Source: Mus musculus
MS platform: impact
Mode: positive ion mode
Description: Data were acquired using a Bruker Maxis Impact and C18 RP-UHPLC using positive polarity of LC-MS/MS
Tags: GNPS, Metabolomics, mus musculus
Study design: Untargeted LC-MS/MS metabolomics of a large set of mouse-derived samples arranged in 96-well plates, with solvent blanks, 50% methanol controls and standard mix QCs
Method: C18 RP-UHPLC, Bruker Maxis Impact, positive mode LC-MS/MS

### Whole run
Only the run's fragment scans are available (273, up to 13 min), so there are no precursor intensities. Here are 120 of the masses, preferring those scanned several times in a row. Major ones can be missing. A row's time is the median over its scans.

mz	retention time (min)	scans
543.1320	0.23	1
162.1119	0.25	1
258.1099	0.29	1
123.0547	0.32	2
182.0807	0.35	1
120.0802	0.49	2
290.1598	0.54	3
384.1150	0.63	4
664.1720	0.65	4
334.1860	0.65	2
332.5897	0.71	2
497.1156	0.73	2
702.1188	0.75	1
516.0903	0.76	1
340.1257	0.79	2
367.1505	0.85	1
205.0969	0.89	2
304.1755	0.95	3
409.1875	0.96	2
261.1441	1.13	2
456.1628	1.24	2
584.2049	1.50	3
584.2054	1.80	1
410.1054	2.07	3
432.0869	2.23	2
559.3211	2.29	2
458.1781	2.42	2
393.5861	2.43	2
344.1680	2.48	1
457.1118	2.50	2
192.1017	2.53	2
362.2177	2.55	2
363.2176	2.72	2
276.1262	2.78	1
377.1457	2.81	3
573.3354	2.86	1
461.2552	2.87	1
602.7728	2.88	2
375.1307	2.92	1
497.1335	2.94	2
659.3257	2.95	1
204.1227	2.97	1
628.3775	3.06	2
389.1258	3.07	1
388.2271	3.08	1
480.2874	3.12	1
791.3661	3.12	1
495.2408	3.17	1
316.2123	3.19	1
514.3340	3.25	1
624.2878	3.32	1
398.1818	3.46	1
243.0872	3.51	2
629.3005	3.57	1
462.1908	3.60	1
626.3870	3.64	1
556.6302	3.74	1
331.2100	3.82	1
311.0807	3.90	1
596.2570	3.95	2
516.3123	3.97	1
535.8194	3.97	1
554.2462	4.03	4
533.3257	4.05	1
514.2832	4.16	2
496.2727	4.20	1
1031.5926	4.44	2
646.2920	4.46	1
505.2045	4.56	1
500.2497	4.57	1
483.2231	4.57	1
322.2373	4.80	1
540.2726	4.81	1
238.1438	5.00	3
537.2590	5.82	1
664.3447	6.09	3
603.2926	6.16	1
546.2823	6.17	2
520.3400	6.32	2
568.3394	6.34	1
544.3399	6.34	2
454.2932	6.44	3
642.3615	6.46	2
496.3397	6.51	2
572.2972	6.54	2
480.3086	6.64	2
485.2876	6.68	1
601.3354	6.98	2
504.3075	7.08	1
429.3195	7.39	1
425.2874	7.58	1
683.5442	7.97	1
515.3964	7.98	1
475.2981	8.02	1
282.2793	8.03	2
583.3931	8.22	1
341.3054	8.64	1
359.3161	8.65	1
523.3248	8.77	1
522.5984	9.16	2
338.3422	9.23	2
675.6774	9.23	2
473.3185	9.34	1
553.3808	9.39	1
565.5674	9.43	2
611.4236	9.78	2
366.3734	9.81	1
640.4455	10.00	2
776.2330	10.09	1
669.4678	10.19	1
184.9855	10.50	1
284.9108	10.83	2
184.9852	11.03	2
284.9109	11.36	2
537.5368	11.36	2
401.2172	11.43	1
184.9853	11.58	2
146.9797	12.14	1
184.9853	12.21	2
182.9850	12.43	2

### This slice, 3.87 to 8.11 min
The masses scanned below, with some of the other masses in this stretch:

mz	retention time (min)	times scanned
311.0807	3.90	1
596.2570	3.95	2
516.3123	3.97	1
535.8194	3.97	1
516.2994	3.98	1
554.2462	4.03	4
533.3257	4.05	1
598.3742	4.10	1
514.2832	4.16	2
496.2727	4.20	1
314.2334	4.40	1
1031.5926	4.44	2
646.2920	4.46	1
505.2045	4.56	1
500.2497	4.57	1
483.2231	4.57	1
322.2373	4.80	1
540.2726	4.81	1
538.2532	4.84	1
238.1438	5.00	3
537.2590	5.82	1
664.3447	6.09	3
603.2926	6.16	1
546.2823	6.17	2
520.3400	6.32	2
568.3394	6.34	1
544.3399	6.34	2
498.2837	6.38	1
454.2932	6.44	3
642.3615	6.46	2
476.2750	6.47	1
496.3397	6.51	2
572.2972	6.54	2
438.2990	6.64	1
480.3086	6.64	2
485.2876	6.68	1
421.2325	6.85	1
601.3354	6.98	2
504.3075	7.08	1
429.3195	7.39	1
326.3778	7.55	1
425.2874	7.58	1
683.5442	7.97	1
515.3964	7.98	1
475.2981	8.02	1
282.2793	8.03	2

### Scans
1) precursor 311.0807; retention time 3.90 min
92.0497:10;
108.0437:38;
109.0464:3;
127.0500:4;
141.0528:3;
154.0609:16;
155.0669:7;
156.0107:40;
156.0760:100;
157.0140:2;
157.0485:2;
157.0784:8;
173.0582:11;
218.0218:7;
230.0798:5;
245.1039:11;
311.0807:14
[M+H]+ of C12H14N4O4S, probably Sulfadimethoxine, COc1cc(NS(=O)(=O)c2ccc(N)cc2)nc(OC)n1. Confidence 0.79.
Peak assignments:
  92.0497 C6H6N+ (*c1ccc(N)cc1)
  108.0437 C6H6NO+
  154.0609 C6H8N3O2+ (*Nc1cc(OC)nc(OC)n1)
  156.0107 C6H6NO2S+ (*S(=O)(=O)c1ccc(N)cc1)
  156.0760 C6H10N3O2+ (*Nc1cc(OC)nc(OC)n1)
  218.0218 C6H8N3O4S+ (*S(=O)(=O)Nc1cc(OC)nc(OC)n1)
  311.0807 precursor
Structure candidates for C12H14N4O4S [M+H]+, most likely first:
  Sulfadimethoxine, COc1cc(NS(=O)(=O)c2ccc(N)cc2)nc(OC)n1 (0.79)
  sulphamoprine, COc1cc(OC)nc(NS(=O)(=O)c2ccc(N)cc2)n1 (0.09)
  Sulfadoxine, COc1ncnc(NS(=O)(=O)c2ccc(N)cc2)c1OC (0.05)
  other (0.07)

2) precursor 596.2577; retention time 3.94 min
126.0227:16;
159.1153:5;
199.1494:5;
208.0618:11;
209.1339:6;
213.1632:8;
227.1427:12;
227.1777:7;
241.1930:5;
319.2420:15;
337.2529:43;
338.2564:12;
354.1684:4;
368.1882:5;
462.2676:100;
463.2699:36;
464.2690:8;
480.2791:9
Tentatively 3-Sulfocholyltaurine, CC(CCC(=O)NCCS(=O)(=O)O)C1CCC2C3C(O)CC4CC(OS(=O)(=O)O)CCC4(C)C3CC(O)C12C or a related isomer (C26H45NO10S2, [M+H]+). Confidence 0.52.
Peak assignments:
  213.1632 C16H21+
  227.1427 C16H19O+
  227.1777 C17H23+
  319.2420 C24H31+
  337.2529 C24H33O+
  368.1882 C19H30NO4S+
Structure candidates for C26H45NO10S2 [M+H]+, most likely first:
  3-Sulfocholyltaurine, CC(CCC(=O)NCCS(=O)(=O)O)C1CCC2C3C(O)CC4CC(OS(=O)(=O)O)CCC4(C)C3CC(O)C12C (0.40)
  CC(CCC(=O)NCCS(=O)(=O)O)C1CCC2C3C(OS(=O)(=O)O)CC4CC(O)CCC4(C)C3CC(O)C12C (0.13)
  CC(CCC(=O)NCCS(=O)(=O)O)C1CCC2C3C(OS(=O)(=O)O)C(O)C4CC(O)CCC4(C)C3CCC12C (0.06)
  other (0.41)

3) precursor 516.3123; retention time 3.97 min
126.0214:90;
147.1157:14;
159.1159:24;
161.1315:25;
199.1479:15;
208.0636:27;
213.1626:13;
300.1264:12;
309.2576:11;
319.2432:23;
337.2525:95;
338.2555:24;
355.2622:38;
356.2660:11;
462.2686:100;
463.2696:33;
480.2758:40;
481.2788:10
Fragments with one fitting formula: 161.1315 C12H17+, 159.1159 C12H15+, 147.1157 C11H15+.

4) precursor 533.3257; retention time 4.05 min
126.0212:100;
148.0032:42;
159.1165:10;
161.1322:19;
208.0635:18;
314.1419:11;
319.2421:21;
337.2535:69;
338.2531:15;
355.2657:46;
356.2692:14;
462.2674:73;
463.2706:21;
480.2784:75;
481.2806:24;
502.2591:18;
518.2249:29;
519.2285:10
Tentatively taurohyocholic acid, CC(CCC(=O)NCCS(=O)(=O)O)C1CCC2C3C(O)C(O)C4CC(O)CCC4(C)C3CCC12C (C26H45NO7S, [M+NH4]+). Confidence 0.66.
Peak assignments:
  126.0212 C2H8NO3S+
  159.1165 C12H15+
  161.1322 C12H17+
  208.0635 C7H14NO4S+
  314.1419 C15H24NO4S+
  319.2421 C24H31+
  337.2535 C21H37OS+ loss of C5H12N2O6
  338.2531 C16H36NO6+ loss of C10H13NOS
  355.2657 C21H39O2S+ loss of C5H10N2O5
  462.2674 C26H40NO4S+
  480.2784 C26H42NO5S+ loss of 2 H2O + NH3
Structure candidates for C26H45NO7S [M+NH4]+, most likely first:
  taurohyocholic acid, CC(CCC(=O)NCCS(=O)(=O)O)C1CCC2C3C(O)C(O)C4CC(O)CCC4(C)C3CCC12C (0.66)
  CC(CCC(=O)NCCS(=O)(=O)O)C1CCC2C3(O)CCC4CC(O)CCC4(C)C3CC(O)C12C (0.05)
  other (0.29)

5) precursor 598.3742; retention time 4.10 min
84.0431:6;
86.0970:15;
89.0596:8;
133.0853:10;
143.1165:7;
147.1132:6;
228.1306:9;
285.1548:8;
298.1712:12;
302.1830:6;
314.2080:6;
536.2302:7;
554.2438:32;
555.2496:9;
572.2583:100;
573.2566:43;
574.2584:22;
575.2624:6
Fragments with one fitting formula: 89.0596 C4H9O2+, 86.0970 C5H12N+.

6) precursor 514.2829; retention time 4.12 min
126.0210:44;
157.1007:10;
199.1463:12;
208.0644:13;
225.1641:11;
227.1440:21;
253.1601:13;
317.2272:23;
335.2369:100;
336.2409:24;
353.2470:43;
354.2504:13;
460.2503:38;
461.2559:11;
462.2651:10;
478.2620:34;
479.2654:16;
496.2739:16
[M+H]+ of C26H43NO7S, probably 7-oxo-taurodeoxycholate, CC(CCC(=O)NCCS(=O)(=O)O)C1CCC2C3C(=O)CC4CC(O)CCC4(C)C3CC(O)C12C. Confidence 0.70.
Peak assignments:
  126.0210 C2H8NO3S+
  157.1007 C12H13+
  225.1641 C17H21+
  253.1601 C15H25OS+
  317.2272 C21H33S+ loss of C5H11NO7
  335.2369 C24H31O+
  353.2470 C24H33O2+
  460.2503 C26H38NO4S+ loss of 3 H2O
  478.2620 C26H40NO5S+ loss of 2 H2O
Structure candidates for C26H43NO7S [M+H]+, most likely first:
  7-oxo-taurodeoxycholate, CC(CCC(=O)NCCS(=O)(=O)O)C1CCC2C3C(=O)CC4CC(O)CCC4(C)C3CC(O)C12C (0.70)
  other (0.30)

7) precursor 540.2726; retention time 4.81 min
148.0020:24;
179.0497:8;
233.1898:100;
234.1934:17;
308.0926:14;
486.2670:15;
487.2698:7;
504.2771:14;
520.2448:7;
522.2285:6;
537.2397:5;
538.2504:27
Best ion formula, uncertain: C26H42N3O7S+. Confidence 0.70.
Peak assignments:
  233.1898 C16H25O+
  308.0926 C15H18NO4S+

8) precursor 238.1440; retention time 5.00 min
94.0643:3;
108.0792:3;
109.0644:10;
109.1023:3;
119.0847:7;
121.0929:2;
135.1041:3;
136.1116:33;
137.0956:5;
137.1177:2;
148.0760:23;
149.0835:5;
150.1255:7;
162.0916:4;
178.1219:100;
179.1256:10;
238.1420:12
C13H20NO3+; most likely C13H19NO3 as [M+H]+. No structure assigned. Confidence 0.89.
Peak assignments:
  109.0644 C7H9O+ loss of C6H11NO2
  119.0847 C9H11+ loss of C4H9NO3
  136.1116 C9H14N+ loss of C4H6O3
  137.0956 C9H13O+ loss of C4H7NO2
  148.0760 C9H10NO+ loss of C4H10O2
  178.1219 C11H16NO+ loss of C2H4O2
  238.1420 precursor

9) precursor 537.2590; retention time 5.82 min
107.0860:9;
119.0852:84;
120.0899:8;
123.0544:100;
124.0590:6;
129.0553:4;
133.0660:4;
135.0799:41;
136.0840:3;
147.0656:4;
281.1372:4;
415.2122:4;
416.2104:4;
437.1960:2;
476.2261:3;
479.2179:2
Fragments with one fitting formula: 119.0852 C9H11+, 107.0860 C8H11+.

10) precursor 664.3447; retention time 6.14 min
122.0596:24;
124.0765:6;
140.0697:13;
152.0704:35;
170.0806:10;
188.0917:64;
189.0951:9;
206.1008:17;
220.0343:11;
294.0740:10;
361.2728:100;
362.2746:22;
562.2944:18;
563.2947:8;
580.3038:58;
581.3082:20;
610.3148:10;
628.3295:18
C31H55NO12P+; most likely C31H54NO12P as [M+H]+. No structure assigned. Confidence 0.81.
Peak assignments:
  122.0596 C7H8NO+
  140.0697 C7H10NO2+
  152.0704 C8H10NO2+
  170.0806 C8H12NO3+
  188.0917 C8H14NO4+
  206.1008 C8H16NO5+
  361.2728 C23H37O3+
  562.2944 C23H49NO12P+ loss of C8H6
  563.2947 C27H48O10P+ loss of C4H7NO2
  580.3038 C30H47NO8P+
  610.3148 C31H49NO9P+ loss of 3 H2O
Structure candidates for C31H54NO12P [M+H]+, most likely first:
  CCCCCC=CCC=CCC=CCC=CCCCC(=O)OC(CO)COP(=O)(O)OCCNCC1(O)OCC(O)C(O)C1O (in silico) (0.13)
  CCCCCC=CCC=CCC=CCC=CCCCC(=O)OCC(O)COP(=O)(O)OCCNCC1(O)OCC(O)C(O)C1O (in silico) (0.06)
  other (0.81)

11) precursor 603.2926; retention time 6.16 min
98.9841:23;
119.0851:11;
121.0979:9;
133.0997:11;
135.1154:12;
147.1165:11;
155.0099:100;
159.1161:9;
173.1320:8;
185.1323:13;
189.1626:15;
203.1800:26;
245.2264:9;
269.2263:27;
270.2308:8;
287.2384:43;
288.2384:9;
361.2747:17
Best ion formula, uncertain: C29H48O11P+. Confidence 0.69.
Peak assignments:
  98.9841 H4O4P+
  119.0851 C9H11+
  147.1165 C11H15+
  155.0099 C3H8O5P+
  159.1161 C12H15+
  173.1320 C13H17+
  185.1323 C14H17+
  189.1626 C14H21+
  245.2264 C18H29+
  269.2263 C20H29+

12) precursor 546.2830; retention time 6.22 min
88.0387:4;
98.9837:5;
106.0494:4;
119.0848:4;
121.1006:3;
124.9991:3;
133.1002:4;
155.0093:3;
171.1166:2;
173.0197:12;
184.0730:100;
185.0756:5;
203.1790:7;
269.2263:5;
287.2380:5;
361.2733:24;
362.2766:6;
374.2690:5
Tentatively the lipid LPS 20:4 (C26H44NO9P, [M+H]+). Confidence 0.58.
Peak assignments:
  88.0387 C3H6NO2+
  98.9837 H4O4P+
  119.0848 C9H11+
  173.0197 C3H10O6P+
  184.0730 C5H15NO4P+
  203.1790 C15H23+
  269.2263 C20H29+
  361.2733 C23H37O3+ loss of C3H8NO6P
  374.2690 C23H36NO3+ loss of C3H9O6P

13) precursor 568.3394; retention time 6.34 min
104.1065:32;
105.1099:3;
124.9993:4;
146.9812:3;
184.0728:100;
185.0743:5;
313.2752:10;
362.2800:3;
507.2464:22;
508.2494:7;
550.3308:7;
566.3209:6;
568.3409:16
Likely the lipid LPC 22:6 (C30H50NO7P, [M+H]+). Confidence 0.81.
Peak assignments:
  104.1065 C5H14NO+
  124.9993 C2H6O4P+
  184.0728 C5H15NO4P+
  313.2752 C22H35N+•
  568.3409 precursor

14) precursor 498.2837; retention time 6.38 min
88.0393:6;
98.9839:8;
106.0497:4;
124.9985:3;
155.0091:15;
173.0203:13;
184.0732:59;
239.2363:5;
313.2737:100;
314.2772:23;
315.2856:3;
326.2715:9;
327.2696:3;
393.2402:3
Likely the lipid LPS 16:0 (C22H44NO9P, [M+H]+). Confidence 0.73.
Peak assignments:
  88.0393 C3H6NO2+
  98.9839 H4O4P+
  155.0091 C3H8O5P+
  173.0203 C3H10O6P+
  184.0732 C5H15NO4P+
  239.2363 C16H31O+
  313.2737 C19H37O3+ loss of C3H8NO6P

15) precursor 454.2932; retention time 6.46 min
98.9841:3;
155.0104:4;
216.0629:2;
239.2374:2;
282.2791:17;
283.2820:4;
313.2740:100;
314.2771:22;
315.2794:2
[M+H]+ of LPE 16:0, C21H44NO7P (rule-based lipid annotation). Branching and the place of the chain on the backbone are not determined.
Peak assignments:
  155.0104 C3H8O5P+
  282.2791 C18H36NO+ loss of C3H9O6P
  313.2740 C19H37O3+ loss of C2H8NO4P

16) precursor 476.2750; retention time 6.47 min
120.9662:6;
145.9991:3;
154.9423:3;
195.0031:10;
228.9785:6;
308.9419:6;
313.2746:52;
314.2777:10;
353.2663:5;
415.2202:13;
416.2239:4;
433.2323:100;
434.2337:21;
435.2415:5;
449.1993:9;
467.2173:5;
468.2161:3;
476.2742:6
Appears at about the same time as scan 15, and the two masses fit one molecule, C21H44NO7P, as [M+H]+ there and [M+Na]+ here. Likely the lipid PE O-16:0 (C21H44NO7P, [M+Na]+). This ion alone may not settle the call. Confidence 0.73.
Peak assignments:
  195.0031 C3H9NaO6P+
  353.2663 C19H38NaO4+ loss of C2H6NO3P
  415.2202 C19H37NaO6P+ loss of C2H7NO
  433.2323 C19H39NaO7P+ loss of C2H5N
  476.2742 precursor

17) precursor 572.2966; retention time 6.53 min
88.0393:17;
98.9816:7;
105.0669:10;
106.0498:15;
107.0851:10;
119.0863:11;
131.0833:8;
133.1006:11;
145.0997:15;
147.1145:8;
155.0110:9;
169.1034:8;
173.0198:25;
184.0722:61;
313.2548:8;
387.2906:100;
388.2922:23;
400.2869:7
The ion is C28H47NO9P+. This scan alone may not settle the call. Confidence 0.96.
Peak assignments:
  88.0393 C3H6NO2+
  106.0498 C3H8NO3+
  107.0851 C8H11+
  133.1006 C10H13+
  145.0997 C11H13+
  173.0198 C3H10O6P+
  184.0722 C5H15NO4P+

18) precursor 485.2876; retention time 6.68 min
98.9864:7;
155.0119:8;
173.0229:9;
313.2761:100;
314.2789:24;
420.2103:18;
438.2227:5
The ion is C22H46O9P+. This scan alone may not settle the call.

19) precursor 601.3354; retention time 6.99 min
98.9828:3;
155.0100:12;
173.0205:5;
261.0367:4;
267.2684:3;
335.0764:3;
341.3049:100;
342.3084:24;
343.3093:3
Likely the lipid LPI 18:0 (C27H53O12P, [M+H]+). Confidence 0.78.
Peak assignments:
  155.0100 C3H8O5P+
  173.0205 C3H10O6P+
  261.0367 C6H14O9P+
  341.3049 C21H41O3+

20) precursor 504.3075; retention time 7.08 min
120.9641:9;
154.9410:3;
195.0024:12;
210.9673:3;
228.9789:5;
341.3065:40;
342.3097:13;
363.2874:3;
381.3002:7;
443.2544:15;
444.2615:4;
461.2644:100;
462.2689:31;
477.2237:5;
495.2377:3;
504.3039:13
Tentatively the lipid LPE 18:0 (C23H48NO7P, [M+Na]+). This scan alone may not settle the call. Confidence 0.56.
Peak assignments:
  195.0024 C3H9NaO6P+
  461.2644 C21H43NaO7P+ loss of C2H5N
  504.3039 precursor

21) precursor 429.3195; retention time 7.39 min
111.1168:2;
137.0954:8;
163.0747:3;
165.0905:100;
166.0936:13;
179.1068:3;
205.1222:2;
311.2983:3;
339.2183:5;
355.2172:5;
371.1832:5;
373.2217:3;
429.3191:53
Best ion formula, uncertain: C24H45O6+. This scan alone may not settle the call. Confidence 0.69.
Peak assignments:
  137.0954 C9H13O+
  165.0905 C10H13O2+
  429.3191 precursor

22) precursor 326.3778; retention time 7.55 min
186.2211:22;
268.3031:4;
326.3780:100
Tentatively Didecyl-dimethylammonium, CCCCCCCCCC[N+](C)(C)CCCCCCCCCC or a related isomer (C22H48N, [M]+). Confidence 0.60. Class: Organonitrogen compounds. This scan alone may not settle the call.
Peak assignments:
  186.2211 C12H28N+ loss of C10H20
  326.3780 precursor

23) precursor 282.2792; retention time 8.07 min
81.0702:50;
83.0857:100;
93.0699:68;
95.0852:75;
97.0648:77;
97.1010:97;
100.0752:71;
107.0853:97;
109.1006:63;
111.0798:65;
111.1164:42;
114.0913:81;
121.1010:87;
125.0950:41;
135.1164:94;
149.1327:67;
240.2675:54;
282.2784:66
Tentatively the lipid FA 18:1 amide (C18H35NO, [M+H]+). Confidence 0.51.
Peak assignments:
  81.0702 C6H9+
  83.0857 C6H11+ loss of C12H25NO
  93.0699 C7H9+
  95.0852 C7H11+ loss of C11H25NO
  97.0648 C6H9O+ loss of C12H27N
  97.1010 C7H13+ loss of C11H23NO
  100.0752 C5H10NO+ loss of C13H26
  107.0853 C8H11+
  109.1006 C8H13+ loss of C10H23NO
  111.0798 C7H11O+ loss of C11H25N
  111.1164 C8H15+ loss of C10H21NO
  114.0913 C6H12NO+ loss of C12H24
  121.1010 C9H13+
  125.0950 C8H13O+ loss of C10H23N
  135.1164 C10H15+
  149.1327 C11H17+
  240.2675 C16H34N+ loss of C2H2O
  282.2784 precursor

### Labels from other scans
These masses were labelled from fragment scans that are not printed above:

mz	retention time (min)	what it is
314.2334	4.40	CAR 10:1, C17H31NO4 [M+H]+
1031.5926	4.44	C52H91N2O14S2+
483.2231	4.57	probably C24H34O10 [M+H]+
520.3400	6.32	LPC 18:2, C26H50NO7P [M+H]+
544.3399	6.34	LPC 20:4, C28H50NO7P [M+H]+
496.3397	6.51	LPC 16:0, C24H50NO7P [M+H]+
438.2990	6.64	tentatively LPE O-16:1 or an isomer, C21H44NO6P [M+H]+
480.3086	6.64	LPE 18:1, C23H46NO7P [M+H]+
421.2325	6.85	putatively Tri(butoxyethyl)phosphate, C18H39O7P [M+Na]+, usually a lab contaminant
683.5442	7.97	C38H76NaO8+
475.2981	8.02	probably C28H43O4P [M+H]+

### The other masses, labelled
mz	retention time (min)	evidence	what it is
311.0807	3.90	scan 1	likely Sulfadimethoxine, C12H14N4O4S [M+H]+, often an added standard
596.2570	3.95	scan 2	tentatively 3-Sulfocholyltaurine or an isomer, C26H45NO10S2 [M+H]+
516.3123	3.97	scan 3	no label
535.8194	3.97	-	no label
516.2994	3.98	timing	probably [M+H]+ of the molecule that gives 533.3257 (tentatively taurohyocholic acid)
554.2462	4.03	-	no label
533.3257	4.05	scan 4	tentatively taurohyocholic acid, C26H45NO7S [M+NH4]+
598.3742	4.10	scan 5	no label
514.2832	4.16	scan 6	likely 7-oxo-taurodeoxycholate, C26H43NO7S [M+H]+
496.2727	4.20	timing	probably [M+H-H2O]+ of the molecule that gives 514.2832 (likely 7-oxo-taurodeoxycholate)
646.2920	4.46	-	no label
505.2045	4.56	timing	probably [M+Na]+ of the molecule that gives 483.2231 (C24H34O10)
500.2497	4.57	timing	probably [M+NH4]+ of the molecule that gives 483.2231 (C24H34O10)
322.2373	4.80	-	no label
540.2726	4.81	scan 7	tentatively C26H42N3O7S+
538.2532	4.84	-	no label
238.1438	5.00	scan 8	probably C13H19NO3 [M+H]+
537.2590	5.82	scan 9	no label
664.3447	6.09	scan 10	probably C31H54NO12P [M+H]+
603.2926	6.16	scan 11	tentatively C29H48O11P+
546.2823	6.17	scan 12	tentatively LPS 20:4, C26H44NO9P [M+H]+
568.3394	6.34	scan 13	likely LPC 22:6, C30H50NO7P [M+H]+
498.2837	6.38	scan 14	likely LPS 16:0, C22H44NO9P [M+H]+
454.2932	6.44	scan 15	LPE 16:0, C21H44NO7P [M+H]+
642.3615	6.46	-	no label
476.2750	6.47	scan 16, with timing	probably [M+Na]+ of the molecule that gives 454.2932 (LPE 16:0)
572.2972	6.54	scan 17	probably C28H47NO9P+
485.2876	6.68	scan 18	probably C22H46O9P+
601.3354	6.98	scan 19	likely LPI 18:0, C27H53O12P [M+H]+
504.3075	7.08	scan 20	tentatively LPE 18:0, C23H48NO7P [M+Na]+
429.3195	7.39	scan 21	tentatively C24H45O6+
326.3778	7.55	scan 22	tentatively Didecyl-dimethylammonium or an isomer, C22H48N [M]+, usually a lab contaminant
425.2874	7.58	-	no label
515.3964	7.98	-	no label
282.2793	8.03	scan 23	tentatively FA 18:1 amide, C18H35NO [M+H]+, usually a lab contaminant

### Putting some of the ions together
- At 4.05 min, 2 masses probably come from one molecule, tentatively taurohyocholic acid (C26H45NO7S): 533.3257 [M+NH4]+ and 516.2994 [M+H]+.
- At 4.16 min, 2 masses probably come from one molecule, likely 7-oxo-taurodeoxycholate (C26H43NO7S): 514.2832 [M+H]+ and 496.2727 [M+H-H2O]+.
- At 4.57 min, 3 masses probably come from one molecule, C24H34O10: 483.2231 [M+H]+, 505.2045 [M+Na]+ and 500.2497 [M+NH4]+.
- At 6.44 min, 2 masses probably come from one molecule, LPE 16:0 (C21H44NO7P): 454.2932 [M+H]+ and 476.2750 [M+Na]+.